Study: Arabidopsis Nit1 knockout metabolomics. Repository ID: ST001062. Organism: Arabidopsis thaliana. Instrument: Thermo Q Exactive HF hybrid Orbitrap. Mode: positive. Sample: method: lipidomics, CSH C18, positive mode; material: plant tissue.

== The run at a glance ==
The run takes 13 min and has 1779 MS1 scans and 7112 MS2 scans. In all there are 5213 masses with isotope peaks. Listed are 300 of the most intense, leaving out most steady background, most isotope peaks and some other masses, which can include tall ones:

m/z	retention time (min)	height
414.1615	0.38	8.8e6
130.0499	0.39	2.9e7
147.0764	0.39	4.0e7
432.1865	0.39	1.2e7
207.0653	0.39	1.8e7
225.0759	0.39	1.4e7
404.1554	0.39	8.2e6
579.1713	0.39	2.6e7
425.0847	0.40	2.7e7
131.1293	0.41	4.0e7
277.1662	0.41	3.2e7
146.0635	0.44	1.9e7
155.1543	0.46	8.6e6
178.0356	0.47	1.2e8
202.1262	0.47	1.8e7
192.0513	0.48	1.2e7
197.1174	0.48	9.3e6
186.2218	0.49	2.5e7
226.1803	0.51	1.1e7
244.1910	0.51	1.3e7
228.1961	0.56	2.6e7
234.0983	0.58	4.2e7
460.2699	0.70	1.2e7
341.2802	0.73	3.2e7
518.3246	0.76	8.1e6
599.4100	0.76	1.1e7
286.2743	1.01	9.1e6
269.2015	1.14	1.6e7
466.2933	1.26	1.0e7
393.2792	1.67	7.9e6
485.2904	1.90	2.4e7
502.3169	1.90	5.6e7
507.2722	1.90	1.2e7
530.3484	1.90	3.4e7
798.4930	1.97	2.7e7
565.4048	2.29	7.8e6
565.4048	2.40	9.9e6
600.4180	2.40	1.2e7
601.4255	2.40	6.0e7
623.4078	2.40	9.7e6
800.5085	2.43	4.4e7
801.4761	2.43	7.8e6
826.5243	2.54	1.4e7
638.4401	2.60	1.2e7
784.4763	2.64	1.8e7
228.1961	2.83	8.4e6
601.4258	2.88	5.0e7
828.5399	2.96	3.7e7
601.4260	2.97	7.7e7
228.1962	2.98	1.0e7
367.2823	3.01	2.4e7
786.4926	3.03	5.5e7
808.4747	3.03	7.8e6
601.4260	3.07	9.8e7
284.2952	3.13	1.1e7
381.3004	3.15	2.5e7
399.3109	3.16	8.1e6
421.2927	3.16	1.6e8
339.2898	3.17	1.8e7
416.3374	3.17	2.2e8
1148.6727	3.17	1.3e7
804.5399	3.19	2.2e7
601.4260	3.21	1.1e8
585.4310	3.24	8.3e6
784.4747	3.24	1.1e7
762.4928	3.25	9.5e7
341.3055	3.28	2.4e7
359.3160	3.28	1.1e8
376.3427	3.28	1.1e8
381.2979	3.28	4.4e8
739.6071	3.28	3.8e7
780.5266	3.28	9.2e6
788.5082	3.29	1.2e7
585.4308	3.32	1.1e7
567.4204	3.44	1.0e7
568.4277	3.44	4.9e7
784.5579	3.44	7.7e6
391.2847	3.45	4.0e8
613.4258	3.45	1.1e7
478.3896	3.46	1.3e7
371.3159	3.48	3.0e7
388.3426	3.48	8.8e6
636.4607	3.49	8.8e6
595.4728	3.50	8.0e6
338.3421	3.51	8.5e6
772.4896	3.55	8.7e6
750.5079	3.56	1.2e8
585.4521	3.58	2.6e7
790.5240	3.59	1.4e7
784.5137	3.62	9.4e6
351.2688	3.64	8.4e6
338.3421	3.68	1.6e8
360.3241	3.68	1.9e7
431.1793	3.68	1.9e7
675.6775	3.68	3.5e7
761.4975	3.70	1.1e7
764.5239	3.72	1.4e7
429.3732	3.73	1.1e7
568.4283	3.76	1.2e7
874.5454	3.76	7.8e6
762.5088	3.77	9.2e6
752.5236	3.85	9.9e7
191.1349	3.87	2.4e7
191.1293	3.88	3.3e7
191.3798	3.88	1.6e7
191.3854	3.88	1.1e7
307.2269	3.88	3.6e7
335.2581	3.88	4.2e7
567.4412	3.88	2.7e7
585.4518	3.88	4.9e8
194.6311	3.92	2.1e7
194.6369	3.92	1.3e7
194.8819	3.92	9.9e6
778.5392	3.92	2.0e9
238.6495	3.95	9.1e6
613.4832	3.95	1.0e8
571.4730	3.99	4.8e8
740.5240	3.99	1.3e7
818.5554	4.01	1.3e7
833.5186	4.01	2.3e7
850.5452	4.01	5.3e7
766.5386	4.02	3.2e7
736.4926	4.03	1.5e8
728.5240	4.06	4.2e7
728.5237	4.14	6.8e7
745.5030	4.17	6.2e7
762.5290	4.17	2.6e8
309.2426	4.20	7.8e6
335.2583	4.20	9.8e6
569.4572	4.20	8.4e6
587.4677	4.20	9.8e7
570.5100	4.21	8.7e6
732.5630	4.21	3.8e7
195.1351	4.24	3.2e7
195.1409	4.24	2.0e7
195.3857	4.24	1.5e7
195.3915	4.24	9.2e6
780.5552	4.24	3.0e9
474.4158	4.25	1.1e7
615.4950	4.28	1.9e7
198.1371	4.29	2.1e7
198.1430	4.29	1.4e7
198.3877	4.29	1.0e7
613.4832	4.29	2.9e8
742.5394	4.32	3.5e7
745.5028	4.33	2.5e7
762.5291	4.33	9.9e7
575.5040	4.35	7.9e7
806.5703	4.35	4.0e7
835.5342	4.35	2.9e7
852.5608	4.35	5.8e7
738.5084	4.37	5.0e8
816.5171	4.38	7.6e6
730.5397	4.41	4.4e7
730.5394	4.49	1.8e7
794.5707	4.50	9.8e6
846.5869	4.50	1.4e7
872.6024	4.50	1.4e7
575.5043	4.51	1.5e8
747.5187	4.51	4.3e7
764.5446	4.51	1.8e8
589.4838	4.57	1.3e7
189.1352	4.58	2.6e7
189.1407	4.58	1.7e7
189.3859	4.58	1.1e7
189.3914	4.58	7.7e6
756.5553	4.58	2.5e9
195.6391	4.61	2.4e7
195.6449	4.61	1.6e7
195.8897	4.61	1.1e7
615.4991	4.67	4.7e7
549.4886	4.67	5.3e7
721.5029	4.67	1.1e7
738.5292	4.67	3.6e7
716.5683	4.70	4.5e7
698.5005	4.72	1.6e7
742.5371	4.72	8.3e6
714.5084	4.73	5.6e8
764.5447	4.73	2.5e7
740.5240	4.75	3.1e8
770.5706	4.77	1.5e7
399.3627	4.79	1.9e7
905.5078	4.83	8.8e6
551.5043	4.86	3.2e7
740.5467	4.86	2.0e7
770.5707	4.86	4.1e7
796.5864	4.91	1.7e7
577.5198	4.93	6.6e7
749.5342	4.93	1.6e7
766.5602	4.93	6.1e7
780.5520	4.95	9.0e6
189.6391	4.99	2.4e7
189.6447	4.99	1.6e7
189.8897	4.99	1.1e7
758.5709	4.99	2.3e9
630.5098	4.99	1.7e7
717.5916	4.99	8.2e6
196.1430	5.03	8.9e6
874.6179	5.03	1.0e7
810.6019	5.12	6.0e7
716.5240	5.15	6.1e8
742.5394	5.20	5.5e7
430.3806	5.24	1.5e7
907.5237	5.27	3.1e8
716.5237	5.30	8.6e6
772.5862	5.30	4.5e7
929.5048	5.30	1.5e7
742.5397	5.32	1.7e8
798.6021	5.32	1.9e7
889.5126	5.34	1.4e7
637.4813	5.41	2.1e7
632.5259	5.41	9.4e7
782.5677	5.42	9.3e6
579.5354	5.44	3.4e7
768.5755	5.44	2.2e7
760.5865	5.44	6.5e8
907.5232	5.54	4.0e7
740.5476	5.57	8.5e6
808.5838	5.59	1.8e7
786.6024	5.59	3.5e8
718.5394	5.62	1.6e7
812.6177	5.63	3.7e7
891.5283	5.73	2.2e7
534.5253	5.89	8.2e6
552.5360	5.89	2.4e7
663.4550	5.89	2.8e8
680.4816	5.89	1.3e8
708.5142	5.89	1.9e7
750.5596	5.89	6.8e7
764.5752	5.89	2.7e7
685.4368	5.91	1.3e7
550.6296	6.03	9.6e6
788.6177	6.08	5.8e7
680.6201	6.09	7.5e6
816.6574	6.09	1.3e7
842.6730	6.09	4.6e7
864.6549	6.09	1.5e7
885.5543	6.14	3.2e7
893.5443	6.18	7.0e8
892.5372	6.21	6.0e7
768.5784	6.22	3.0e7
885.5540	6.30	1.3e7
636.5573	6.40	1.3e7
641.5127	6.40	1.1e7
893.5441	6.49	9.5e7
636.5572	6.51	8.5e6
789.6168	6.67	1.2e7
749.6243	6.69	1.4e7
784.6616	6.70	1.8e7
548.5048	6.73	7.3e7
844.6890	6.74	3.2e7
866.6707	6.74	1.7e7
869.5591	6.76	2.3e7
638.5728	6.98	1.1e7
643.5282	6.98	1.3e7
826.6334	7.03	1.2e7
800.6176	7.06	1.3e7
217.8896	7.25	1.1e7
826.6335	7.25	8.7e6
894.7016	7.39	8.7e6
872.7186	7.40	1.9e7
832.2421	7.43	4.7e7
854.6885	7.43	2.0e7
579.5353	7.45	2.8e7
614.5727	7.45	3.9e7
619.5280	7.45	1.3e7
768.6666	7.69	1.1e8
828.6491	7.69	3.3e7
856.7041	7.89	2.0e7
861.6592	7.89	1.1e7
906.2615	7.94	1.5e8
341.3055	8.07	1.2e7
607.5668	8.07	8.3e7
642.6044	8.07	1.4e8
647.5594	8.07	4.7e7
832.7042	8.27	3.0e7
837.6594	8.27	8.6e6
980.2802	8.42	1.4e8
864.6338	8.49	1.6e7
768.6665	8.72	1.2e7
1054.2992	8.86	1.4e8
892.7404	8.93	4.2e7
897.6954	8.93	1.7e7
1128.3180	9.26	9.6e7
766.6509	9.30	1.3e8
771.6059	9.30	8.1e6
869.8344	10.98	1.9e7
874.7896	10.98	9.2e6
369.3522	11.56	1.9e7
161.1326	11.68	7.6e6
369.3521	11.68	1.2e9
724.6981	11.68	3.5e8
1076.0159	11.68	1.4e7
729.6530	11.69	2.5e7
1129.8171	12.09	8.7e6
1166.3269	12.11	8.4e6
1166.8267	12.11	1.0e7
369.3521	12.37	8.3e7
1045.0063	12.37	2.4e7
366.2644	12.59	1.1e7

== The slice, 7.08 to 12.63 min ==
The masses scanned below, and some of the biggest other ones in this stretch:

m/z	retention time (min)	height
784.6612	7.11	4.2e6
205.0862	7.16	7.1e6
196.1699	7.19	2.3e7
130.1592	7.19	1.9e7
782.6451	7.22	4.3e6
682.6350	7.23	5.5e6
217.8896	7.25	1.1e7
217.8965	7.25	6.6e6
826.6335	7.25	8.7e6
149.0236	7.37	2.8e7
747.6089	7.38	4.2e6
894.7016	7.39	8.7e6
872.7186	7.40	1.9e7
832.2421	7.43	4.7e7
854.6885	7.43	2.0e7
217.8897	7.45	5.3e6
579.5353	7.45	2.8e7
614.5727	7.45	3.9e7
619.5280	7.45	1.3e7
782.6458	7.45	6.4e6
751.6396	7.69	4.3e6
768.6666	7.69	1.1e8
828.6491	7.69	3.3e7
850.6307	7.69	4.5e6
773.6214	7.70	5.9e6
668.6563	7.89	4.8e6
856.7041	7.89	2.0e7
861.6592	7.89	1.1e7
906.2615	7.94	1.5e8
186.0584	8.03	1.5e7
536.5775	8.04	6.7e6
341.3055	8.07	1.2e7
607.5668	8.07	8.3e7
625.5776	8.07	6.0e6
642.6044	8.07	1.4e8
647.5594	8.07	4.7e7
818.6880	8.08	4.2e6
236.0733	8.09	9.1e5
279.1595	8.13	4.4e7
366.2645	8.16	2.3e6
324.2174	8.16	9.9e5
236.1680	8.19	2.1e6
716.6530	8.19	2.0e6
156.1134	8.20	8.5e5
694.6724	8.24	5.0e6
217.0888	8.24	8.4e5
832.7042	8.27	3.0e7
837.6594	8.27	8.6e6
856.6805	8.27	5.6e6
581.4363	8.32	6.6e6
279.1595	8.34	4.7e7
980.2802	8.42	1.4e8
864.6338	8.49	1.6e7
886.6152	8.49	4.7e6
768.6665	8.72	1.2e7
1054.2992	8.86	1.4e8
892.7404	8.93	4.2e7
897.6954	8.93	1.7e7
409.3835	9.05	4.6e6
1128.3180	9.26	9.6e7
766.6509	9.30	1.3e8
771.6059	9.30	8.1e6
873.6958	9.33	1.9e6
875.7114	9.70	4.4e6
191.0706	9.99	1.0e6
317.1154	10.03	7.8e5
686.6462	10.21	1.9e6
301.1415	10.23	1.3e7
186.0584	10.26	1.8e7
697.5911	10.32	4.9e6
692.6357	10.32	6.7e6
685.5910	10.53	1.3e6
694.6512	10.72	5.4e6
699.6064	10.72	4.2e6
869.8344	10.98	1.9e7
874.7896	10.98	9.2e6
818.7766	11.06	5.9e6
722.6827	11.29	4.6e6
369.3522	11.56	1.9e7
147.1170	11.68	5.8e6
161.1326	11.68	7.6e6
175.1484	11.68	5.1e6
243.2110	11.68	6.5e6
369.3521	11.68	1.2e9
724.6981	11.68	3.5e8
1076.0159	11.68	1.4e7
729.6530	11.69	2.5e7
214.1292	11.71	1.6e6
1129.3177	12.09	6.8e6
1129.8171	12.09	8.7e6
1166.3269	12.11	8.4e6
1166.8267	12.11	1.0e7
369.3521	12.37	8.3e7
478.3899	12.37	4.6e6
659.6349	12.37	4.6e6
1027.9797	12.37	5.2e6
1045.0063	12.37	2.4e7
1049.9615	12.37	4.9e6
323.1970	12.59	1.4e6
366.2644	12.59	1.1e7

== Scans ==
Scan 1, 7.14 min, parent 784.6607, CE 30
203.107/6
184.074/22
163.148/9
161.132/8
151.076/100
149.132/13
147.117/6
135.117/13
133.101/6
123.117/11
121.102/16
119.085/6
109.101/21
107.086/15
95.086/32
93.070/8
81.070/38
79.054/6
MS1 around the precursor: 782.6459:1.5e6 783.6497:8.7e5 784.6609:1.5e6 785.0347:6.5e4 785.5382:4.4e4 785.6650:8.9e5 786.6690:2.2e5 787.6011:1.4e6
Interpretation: Best ion formula, uncertain: C53H86NO3+. Confidence 0.58.

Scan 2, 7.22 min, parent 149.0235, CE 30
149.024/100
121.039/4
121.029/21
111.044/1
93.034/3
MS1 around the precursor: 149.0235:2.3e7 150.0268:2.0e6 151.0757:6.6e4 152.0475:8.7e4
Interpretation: Composition C8H5O3+; not identified further. Confidence 1.00.

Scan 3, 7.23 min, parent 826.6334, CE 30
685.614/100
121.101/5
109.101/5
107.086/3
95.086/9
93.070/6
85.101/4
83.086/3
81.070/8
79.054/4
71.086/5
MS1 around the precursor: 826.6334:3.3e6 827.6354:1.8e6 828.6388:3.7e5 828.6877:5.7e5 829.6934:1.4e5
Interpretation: PE 42:3, C47H88NO8P, [M+H]+; phosphatidylethanolamine by its class-specific fragments. Sum composition; the individual chains are not resolved.

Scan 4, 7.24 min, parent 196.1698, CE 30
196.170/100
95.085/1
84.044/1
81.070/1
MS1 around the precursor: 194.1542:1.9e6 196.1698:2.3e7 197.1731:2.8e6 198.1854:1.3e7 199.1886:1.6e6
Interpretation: Composition C12H22NO+; not identified further. Confidence 1.00.

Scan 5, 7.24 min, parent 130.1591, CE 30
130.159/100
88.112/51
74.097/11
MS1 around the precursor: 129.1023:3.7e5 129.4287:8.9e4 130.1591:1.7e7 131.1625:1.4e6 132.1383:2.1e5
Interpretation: Composition C8H20N+; not identified further. Confidence 1.00. Likely class: Organonitrogen compounds.

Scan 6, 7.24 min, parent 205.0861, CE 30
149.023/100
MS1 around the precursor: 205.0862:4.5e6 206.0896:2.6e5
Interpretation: Composition C12H13O3+; not identified further. Confidence 0.95.

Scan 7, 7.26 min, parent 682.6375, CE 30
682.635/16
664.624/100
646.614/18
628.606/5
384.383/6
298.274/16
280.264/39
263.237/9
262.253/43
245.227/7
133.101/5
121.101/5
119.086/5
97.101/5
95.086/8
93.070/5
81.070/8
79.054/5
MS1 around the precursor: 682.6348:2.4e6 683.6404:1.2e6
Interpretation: Likely formula C42H83NO5 ([M+H]+, ion C42H84NO5+). Confidence 0.99.

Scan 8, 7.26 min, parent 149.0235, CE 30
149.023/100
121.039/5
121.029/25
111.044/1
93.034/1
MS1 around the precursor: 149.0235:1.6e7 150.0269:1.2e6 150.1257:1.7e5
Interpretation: Composition C8H5O3+; not identified further. Confidence 1.00.

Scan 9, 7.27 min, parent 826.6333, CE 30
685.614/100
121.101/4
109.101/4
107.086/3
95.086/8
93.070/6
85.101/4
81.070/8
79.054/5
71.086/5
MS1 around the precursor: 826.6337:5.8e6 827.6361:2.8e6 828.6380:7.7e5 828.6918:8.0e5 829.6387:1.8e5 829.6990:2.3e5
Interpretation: Lipid: PE 42:3 (C47H88NO8P, [M+H]+).

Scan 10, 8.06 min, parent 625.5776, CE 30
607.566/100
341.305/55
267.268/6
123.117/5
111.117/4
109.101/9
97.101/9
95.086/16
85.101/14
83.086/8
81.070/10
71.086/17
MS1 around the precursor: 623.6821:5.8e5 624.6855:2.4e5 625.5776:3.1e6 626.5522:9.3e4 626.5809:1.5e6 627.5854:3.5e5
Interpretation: Level 3: C39H76O5 | [M+H]+ | DG 18:0_18:0 or isomer.

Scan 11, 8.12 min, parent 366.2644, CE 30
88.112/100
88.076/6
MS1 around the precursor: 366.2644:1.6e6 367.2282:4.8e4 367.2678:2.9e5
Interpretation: Best ion formula, uncertain: C21H36NO4+. Confidence 0.81.

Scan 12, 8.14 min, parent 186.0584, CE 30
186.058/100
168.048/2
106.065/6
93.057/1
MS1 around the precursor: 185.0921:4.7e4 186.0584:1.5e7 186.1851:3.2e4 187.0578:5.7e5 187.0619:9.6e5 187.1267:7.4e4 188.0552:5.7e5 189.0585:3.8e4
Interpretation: Best ion formula, uncertain: C8H12NO2S+. This spectrum alone may not be enough to confirm it. Confidence 0.82.

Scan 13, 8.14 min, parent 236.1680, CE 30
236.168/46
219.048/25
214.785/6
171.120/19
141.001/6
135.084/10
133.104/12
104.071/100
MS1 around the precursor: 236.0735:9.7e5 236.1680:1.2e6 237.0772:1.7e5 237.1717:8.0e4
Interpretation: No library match. Ranked ion formulas (unconfirmed): C11H26NO2S+ 0.58. If right, neutral C11H25NO2S, [M+H]+. Low-mass fragments fit 104.071 C4H10NO2+.

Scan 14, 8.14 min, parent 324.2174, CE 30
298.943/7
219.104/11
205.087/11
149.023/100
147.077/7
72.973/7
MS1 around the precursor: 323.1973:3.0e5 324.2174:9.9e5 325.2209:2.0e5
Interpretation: [M+NH4]+ of C18H26O4; probably Dipentyl phthalate, CCCCCOC(=O)c1ccccc1C(=O)OCCCCC or a near isomer. Confidence 0.80. Likely class: Benzene and substituted derivatives.
Structure candidates for C18H26O4 [M+NH4]+, most likely first: Dipentyl phthalate, CCCCCOC(=O)c1ccccc1C(=O)OCCCCC (11%); 1-O-butyl 2-O-hexyl benzene-1,2-dicarboxylate, CCCCCCOC(=O)c1ccccc1C(=O)OCCCC (9%); CCCCOC(=O)c1ccccc1C(=O)OCC(CC)CC (6%); CC(C)CCCOC(=O)c1ccccc1C(=O)OCC(C)C (5%); 1-O-hexyl 2-O-(2-methylpropyl) benzene-1,2-dicarboxylate, CCCCCCOC(=O)c1ccccc1C(=O)OCC(C)C (4%); something else (65%)

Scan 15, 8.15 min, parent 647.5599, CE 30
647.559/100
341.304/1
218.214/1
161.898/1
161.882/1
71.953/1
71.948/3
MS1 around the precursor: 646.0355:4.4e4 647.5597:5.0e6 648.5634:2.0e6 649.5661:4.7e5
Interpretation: Comes out with scan 10, and the two masses fit one molecule, C39H76O5, as [M+H]+ there and [M+Na]+ here. That would make the ion C39H76NaO5+.

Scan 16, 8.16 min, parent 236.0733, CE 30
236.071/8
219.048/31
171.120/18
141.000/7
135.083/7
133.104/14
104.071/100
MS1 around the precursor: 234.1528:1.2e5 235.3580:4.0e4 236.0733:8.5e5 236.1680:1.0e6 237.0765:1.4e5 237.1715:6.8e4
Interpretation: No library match. No confident formula. Losses from the precursor: NH3 to 219.048. Low-mass fragments fit 104.071 C4H10NO2+. The spectrum may be mixed.

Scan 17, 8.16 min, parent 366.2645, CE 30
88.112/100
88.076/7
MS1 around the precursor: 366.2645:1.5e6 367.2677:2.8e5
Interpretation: Best ion formula, uncertain: C21H36NO4+. Confidence 0.78.

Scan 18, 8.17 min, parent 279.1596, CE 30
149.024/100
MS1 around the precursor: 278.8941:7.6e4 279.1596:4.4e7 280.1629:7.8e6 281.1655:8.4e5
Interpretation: [M+H]+ of C16H22O4; a weak lead is Dibutyl phthalate, CCCCOC(=O)c1ccccc1C(=O)OCCCC or something close to it. Confidence 0.61. Likely class: Benzene and substituted derivatives.
Structure candidates for C16H22O4 [M+H]+, most likely first: Dibutyl phthalate, CCCCOC(=O)c1ccccc1C(=O)OCCCC (48%); Diisobutyl phthalate, CC(C)COC(=O)c1ccccc1C(=O)OCC(C)C (7%); Octyl hydrogen phthalate, CCCCCCCCOC(=O)c1ccccc1C(=O)O (5%); MEHP, CCCCC(CC)COC(=O)c1ccccc1C(=O)O (4%); something else (36%)

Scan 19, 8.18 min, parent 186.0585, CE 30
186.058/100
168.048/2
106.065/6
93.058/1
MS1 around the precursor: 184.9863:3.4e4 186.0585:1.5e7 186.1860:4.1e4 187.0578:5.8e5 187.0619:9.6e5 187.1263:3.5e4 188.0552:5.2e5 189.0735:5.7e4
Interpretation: Best ion formula, uncertain: C8H12NO2S+. This spectrum alone may not be enough to confirm it. Confidence 0.80.

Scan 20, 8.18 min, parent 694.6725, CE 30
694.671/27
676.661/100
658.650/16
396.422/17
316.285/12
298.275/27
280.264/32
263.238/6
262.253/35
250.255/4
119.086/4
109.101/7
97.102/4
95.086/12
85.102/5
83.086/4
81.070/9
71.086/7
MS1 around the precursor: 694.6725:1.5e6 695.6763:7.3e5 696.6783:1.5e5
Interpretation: Likely the lipid Cer 44:1;O3 (C44H87NO4, [M+H]+). Confidence 0.71.

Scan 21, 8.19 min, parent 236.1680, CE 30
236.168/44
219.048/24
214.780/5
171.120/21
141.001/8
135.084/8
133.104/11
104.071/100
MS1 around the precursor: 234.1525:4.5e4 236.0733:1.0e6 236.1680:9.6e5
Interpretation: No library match. Ranked ion formulas (unconfirmed): C11H26NO2S+ 0.49. Low-mass fragments fit 104.071 C4H10NO2+. The spectrum may be mixed.

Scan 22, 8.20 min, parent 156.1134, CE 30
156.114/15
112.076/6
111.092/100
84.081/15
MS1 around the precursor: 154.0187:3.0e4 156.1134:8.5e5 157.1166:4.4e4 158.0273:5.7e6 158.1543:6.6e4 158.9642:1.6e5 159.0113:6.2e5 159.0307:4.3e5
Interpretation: Likely formula C7H13N3O ([M+H]+, ion C7H14N3O+). Confidence 0.71. Likely class: Carboxylic acids and derivatives.

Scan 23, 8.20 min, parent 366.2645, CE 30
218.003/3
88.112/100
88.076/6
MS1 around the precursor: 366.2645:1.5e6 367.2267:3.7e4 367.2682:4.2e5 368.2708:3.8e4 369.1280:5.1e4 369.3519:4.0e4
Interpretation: Best ion formula, uncertain: C21H36NO4+. Confidence 0.78.

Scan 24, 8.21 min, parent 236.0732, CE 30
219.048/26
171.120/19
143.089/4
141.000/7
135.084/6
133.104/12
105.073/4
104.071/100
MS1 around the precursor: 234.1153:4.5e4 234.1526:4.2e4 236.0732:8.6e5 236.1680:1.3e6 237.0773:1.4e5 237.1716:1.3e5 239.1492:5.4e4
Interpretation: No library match. No confident formula. Low-mass fragments fit 104.071 C4H10NO2+. The spectrum may be mixed.

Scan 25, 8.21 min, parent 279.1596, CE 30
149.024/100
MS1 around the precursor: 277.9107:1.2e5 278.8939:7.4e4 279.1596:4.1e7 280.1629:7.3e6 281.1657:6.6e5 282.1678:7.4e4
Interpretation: [M+H]+ of C16H22O4; a weak lead is Dibutyl phthalate, CCCCOC(=O)c1ccccc1C(=O)OCCCC or something close to it. Confidence 0.64. Likely class: Benzene and substituted derivatives.
Structure candidates for C16H22O4 [M+H]+, most likely first: Dibutyl phthalate, CCCCOC(=O)c1ccccc1C(=O)OCCCC (47%); Diisobutyl phthalate, CC(C)COC(=O)c1ccccc1C(=O)OCC(C)C (8%); Octyl hydrogen phthalate, CCCCCCCCOC(=O)c1ccccc1C(=O)O (5%); MEHP, CCCCC(CC)COC(=O)c1ccccc1C(=O)O (4%); something else (36%)

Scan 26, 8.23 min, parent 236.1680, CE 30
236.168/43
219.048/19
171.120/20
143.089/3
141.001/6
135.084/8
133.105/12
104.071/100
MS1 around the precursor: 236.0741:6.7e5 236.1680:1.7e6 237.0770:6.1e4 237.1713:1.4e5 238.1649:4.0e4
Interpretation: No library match. Ranked ion formulas (unconfirmed): C11H26NO2S+ 0.87. Low-mass fragments fit 104.071 C4H10NO2+.

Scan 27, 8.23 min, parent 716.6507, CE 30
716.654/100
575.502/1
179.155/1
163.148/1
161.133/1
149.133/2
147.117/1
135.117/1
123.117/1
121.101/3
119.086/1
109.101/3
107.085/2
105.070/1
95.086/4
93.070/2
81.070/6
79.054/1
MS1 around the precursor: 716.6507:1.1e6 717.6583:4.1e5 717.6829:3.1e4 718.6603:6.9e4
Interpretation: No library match. No confident formula. Low-mass fragments fit 121.101 C9H13+, 109.101 C8H13+, 107.085 C8H11+, 95.086 C7H11+, 81.070 C6H9+.

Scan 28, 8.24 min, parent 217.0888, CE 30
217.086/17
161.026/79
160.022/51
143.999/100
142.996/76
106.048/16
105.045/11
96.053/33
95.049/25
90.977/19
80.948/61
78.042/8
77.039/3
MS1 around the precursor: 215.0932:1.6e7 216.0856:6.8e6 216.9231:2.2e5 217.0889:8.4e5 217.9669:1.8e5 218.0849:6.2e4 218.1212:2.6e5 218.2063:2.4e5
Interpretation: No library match. No confident formula. Losses from the precursor: C4H8 to 161.026. Low-mass fragments fit 95.049 C6H7O+.

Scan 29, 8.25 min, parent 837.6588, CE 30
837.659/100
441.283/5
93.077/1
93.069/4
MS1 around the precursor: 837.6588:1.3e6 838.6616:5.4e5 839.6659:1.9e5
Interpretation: [M+Na]+ of C51H90O7; probably Sitoindoside I, CCCCCCCCCCCCCCCC(=O)OCC1OC(OC2CCC3(C)C(=CCC4C3CCC3(C)C(C(C)CCC(CC)C(C)C)CCC43)C2)C(O)C(O)C1O or a near isomer. Confidence 0.85. Likely class: Steroids and steroid derivatives.
Structure candidates for C51H90O7 [M+Na]+, most likely first: Sitoindoside I, CCCCCCCCCCCCCCCC(=O)OCC1OC(OC2CCC3(C)C(=CCC4C3CCC3(C)C(C(C)CCC(CC)C(C)C)CCC43)C2)C(O)C(O)C1O (33%); CCCCCCCCCCCCCCCC(=O)OC1C(OC2CCC3(C)C(=CCC4C3CCC3(C)C(C(C)CCC(CC)C(C)C)CCC43)C2)OC(CO)C(O)C1O (6%); CCCCCCCCCCCCCCCC(=O)OC1C(CO)OC(OC2CCC3(C)C(=CCC4C3CCC3(C)C(C(C)CCC(CC)C(C)C)CCC43)C2)C(O)C1O (5%); CCCCCCCCCCCCCCCC(=O)OC1C(O)C(CO)OC(OC2CCC3(C)C(=CCC4C3CCC3(C)C(C(C)CCC(CC)C(C)C)CCC43)C2)C1O (4%); CCC(CCC(C)C1CCC2C3CC=C4CC(OC5OC(COC(=O)CCCCCCCCCCCCC(C)C)C(O)C(O)C5O)CCC4(C)C3CCC12C)C(C)C (4%); something else (48%)

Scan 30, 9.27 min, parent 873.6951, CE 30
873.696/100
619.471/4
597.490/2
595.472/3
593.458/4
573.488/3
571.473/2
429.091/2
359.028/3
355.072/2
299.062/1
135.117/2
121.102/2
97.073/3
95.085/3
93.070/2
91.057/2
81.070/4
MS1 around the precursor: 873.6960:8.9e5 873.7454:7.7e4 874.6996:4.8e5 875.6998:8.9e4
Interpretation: Likely formula C55H94O6 ([M+Na]+, ion C55H94NaO6+). Confidence 0.90. Likely class: Glycerolipids. A better scan would help confirm this.

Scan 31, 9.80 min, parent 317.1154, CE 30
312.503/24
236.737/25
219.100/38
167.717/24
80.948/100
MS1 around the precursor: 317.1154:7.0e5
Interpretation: Composition C16H22KO4+; not identified further. This ion alone may not settle the call. Much of the strong signal is not assigned to this ion.

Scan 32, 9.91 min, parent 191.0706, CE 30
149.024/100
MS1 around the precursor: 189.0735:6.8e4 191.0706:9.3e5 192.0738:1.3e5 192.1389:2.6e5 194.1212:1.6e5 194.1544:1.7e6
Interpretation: Composition C11H11O3+; not identified further. Confidence 0.99.
Structure candidates for C11H12O4 [M+H-H2O]+, most likely first: 2-propoxycarbonylbenzoic acid, CCCOC(=O)c1ccccc1C(=O)O (40%); something else (60%)

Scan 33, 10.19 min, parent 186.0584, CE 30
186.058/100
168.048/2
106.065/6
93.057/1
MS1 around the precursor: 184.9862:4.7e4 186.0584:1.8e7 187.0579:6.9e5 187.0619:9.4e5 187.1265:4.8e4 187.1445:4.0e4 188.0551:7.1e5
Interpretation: Best ion formula, uncertain: C8H12NO2S+. This spectrum alone may not be enough to confirm it. Confidence 0.82.

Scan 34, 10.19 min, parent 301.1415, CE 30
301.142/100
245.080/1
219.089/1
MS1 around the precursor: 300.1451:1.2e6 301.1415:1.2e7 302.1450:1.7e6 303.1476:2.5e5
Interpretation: Composition C16H22NaO4+; not identified further. A better scan would help confirm this.

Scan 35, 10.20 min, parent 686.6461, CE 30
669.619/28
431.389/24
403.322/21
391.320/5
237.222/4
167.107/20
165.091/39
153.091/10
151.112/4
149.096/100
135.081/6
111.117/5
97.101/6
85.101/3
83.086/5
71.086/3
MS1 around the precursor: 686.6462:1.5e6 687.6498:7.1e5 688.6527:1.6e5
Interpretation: [M+NH4]+ of C45H80O3; a weak lead is CCCCCCCCCCCCCCCC(=O)Oc1c(C)c(C)c2c(c1C)CCC(C)(CCCC(C)CCCC(C)CCCC(C)C)O2 or something close to it. Confidence 0.68. Likely class: Prenol lipids.

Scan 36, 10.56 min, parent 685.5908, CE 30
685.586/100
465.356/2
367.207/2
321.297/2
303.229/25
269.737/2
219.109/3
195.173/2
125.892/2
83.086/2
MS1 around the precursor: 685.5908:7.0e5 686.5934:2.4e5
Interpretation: [M+Na]+ of C46H78O2; a weak lead is SE 28:1/18:2, CCCCCC=CCC=CCCCCCCCC(=O)OC1CCC2(C)C(=CCC3C2CCC2(C)C(C(C)CCC(C)C(C)C)CCC32)C1 or something close to it. Confidence 0.51. Likely class: Steroids and steroid derivatives. A better scan would help confirm this.

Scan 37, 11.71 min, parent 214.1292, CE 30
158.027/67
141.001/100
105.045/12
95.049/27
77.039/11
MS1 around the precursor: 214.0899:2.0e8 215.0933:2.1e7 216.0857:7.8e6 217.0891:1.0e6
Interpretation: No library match. No confident formula. The spectrum may be mixed.

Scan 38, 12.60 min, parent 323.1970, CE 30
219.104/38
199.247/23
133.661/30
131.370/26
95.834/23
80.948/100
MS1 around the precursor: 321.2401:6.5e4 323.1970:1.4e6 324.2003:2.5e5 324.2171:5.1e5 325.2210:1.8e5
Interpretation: Best ion formula, uncertain: C17H27N2O4+. Much of the strong signal is not assigned to this ion.

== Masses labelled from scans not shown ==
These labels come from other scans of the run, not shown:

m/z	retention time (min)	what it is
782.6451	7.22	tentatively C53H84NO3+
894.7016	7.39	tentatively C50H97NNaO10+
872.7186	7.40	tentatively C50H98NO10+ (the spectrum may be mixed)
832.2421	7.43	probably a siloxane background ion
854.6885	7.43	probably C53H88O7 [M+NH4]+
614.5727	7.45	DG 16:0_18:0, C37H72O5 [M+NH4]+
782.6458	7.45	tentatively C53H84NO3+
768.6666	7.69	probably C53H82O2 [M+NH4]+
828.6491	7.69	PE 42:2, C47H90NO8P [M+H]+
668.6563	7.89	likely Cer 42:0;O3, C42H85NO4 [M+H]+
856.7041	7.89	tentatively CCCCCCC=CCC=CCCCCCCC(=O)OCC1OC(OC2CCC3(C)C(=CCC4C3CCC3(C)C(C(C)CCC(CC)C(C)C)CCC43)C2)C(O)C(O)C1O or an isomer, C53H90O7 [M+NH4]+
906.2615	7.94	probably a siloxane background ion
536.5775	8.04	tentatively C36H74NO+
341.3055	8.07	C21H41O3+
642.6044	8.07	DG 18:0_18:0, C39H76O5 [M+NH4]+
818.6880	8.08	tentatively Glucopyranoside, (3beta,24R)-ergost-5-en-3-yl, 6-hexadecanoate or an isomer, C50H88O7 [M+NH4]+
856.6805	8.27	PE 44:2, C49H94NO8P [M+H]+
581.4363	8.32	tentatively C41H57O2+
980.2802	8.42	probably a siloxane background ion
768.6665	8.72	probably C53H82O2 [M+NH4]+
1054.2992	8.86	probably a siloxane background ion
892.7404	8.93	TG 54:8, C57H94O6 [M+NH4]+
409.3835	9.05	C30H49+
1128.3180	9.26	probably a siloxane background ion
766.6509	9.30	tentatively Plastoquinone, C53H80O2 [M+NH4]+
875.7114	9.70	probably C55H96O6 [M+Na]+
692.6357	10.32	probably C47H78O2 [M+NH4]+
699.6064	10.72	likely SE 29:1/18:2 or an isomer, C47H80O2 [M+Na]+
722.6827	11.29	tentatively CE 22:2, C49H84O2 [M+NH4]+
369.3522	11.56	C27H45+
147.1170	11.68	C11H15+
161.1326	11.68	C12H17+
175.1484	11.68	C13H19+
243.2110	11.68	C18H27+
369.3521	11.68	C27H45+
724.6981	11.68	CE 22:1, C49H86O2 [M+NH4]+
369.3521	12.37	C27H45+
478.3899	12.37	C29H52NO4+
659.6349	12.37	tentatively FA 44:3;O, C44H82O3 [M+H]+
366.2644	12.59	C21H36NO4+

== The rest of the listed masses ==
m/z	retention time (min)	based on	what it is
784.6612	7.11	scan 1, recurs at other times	tentatively C53H86NO3+ (perhaps background, or a peak's tail)
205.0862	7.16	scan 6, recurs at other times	C12H13O3+ (perhaps background, or a peak's tail)
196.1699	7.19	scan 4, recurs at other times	C12H22NO+ (perhaps background, or a peak's tail)
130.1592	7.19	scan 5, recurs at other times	C8H20N+ (perhaps background, or a peak's tail)
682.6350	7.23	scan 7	probably C42H83NO5 [M+H]+
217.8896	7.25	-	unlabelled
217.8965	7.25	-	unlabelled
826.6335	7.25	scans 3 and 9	PE 42:3, C47H88NO8P [M+H]+
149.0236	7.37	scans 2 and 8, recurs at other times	C8H5O3+ (perhaps background, or a peak's tail)
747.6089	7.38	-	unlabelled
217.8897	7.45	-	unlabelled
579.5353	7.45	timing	probably [M+H-H2O]+ of the molecule that gives 614.5727 (DG 16:0_18:0)
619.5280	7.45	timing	probably [M+Na]+ of the molecule that gives 614.5727 (DG 16:0_18:0)
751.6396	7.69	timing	probably [M+H]+ of the molecule that gives 768.6666 (C53H82O2)
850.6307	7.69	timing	probably [M+Na]+ of the molecule that gives 828.6491 (PE 42:2)
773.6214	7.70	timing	probably [M+Na]+ of the molecule that gives 768.6666 (C53H82O2)
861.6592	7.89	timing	probably [M+Na]+ of the molecule that gives 856.7041 (C53H90O7)
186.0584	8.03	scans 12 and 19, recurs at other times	tentatively C8H12NO2S+ (perhaps background, or a peak's tail)
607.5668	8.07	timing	probably [M+H-H2O]+ of the molecule that gives 642.6044 (DG 18:0_18:0)
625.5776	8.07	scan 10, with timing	probably [M+H]+ of the molecule that gives 642.6044 (DG 18:0_18:0)
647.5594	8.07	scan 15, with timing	probably [M+Na]+ of the molecule that gives 642.6044 (DG 18:0_18:0)
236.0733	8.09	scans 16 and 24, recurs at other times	unlabelled (perhaps background, or a peak's tail)
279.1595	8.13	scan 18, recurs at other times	tentatively Dibutyl phthalate or an isomer, C16H22O4 [M+H]+, usually a lab contaminant (perhaps background, or a peak's tail)
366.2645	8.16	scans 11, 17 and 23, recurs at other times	tentatively C21H36NO4+ (perhaps background, or a peak's tail)
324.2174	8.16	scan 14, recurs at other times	likely Dipentyl phthalate or an isomer, C18H26O4 [M+NH4]+, usually a lab contaminant (perhaps background, or a peak's tail)
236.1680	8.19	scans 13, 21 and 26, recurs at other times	unlabelled (perhaps background, or a peak's tail)
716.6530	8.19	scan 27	unlabelled
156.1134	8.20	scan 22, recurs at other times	probably C7H13N3O [M+H]+ (perhaps background, or a peak's tail)
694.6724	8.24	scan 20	likely Cer 44:1;O3, C44H87NO4 [M+H]+
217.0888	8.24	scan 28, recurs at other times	unlabelled (perhaps background, or a peak's tail)
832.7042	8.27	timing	probably [M+NH4]+ of the molecule that gives 837.6594 (likely Sitoindoside I or an isomer)
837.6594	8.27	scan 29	likely Sitoindoside I or an isomer, C51H90O7 [M+Na]+
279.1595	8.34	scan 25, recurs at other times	tentatively Dibutyl phthalate or an isomer, C16H22O4 [M+H]+, usually a lab contaminant (perhaps background, or a peak's tail)
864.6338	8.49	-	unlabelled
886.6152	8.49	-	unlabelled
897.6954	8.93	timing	probably [M+Na]+ of the molecule that gives 892.7404 (TG 54:8)
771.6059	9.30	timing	probably [M+Na]+ of the molecule that gives 766.6509 (tentatively Plastoquinone)
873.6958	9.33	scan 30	probably C55H94O6 [M+Na]+
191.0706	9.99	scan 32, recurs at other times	C11H11O3+ (perhaps background, or a peak's tail)
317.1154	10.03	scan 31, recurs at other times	probably C16H22KO4+ (the spectrum may be mixed) (perhaps background, or a peak's tail)
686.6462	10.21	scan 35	tentatively CCCCCCCCCCCCCCCC(=O)Oc1c(C)c(C)c2c(c1C)CCC(C)(CCCC(C)CCCC(C)CCCC(C)C)O2 or an isomer, C45H80O3 [M+NH4]+
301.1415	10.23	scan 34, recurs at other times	probably C16H22NaO4+ (perhaps background, or a peak's tail)
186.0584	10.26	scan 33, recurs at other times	tentatively C8H12NO2S+ (perhaps background, or a peak's tail)
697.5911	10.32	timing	probably [M+Na]+ of the molecule that gives 692.6357 (C47H78O2)
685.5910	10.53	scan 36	tentatively SE 28:1/18:2 or an isomer, C46H78O2 [M+Na]+
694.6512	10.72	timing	probably [M+NH4]+ of the molecule that gives 699.6064 (likely SE 29:1/18:2 or an isomer)
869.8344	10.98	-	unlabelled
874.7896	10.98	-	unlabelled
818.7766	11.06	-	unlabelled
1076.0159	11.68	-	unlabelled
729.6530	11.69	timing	probably [M+Na]+ of the molecule that gives 724.6981 (CE 22:1)
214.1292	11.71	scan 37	unlabelled
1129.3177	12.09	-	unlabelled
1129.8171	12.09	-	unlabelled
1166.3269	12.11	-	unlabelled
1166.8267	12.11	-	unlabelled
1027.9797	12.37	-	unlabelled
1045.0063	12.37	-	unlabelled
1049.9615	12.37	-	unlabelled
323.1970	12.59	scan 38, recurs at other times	tentatively C17H27N2O4+ (the spectrum may be mixed) (perhaps background, or a peak's tail)

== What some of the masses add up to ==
- At 7.45 min, 3 masses probably come from one molecule, DG 16:0_18:0 (C37H72O5): 614.5727 [M+NH4]+, 619.5280 [M+Na]+ and 579.5353 [M+H-H2O]+.
- At 7.69 min, 2 masses probably come from one molecule, PE 42:2 (C47H90NO8P): 828.6491 [M+H]+ and 850.6307 [M+Na]+.
- At 7.69 min, 3 masses probably come from one molecule, C53H82O2: 768.6666 [M+NH4]+, 751.6396 [M+H]+ and 773.6214 [M+Na]+.
- At 7.89 min, 2 masses probably come from one molecule, tentatively CCCCCCC=CCC=CCCCCCCC(=O)OCC1OC(OC2CCC3(C)C(=CCC4C3CCC3(C)C(C(C)CCC(CC)C(C)C)CCC43)C2)C(O)C(O)C1O or an isomer (C53H90O7): 856.7041 [M+NH4]+ and 861.6592 [M+Na]+.
- At 8.07 min, 4 masses probably come from one molecule, DG 18:0_18:0 (C39H76O5): 642.6044 [M+NH4]+, 625.5776 [M+H]+, 647.5594 [M+Na]+ and 607.5668 [M+H-H2O]+.
- At 8.27 min, 2 masses probably come from one molecule, likely Sitoindoside I or an isomer (C51H90O7): 837.6594 [M+Na]+ and 832.7042 [M+NH4]+.
- At 8.93 min, 2 masses probably come from one molecule, TG 54:8 (C57H94O6): 892.7404 [M+NH4]+ and 897.6954 [M+Na]+.
- At 9.30 min, 2 masses probably come from one molecule, tentatively Plastoquinone (C53H80O2): 766.6509 [M+NH4]+ and 771.6059 [M+Na]+.
- At 10.32 min, 2 masses probably come from one molecule, C47H78O2: 692.6357 [M+NH4]+ and 697.5911 [M+Na]+.
- At 10.72 min, 2 masses probably come from one molecule, likely SE 29:1/18:2 or an isomer (C47H80O2): 699.6064 [M+Na]+ and 694.6512 [M+NH4]+.
- At 11.68 min, 2 masses probably come from one molecule, CE 22:1 (C49H86O2): 724.6981 [M+NH4]+ and 729.6530 [M+Na]+.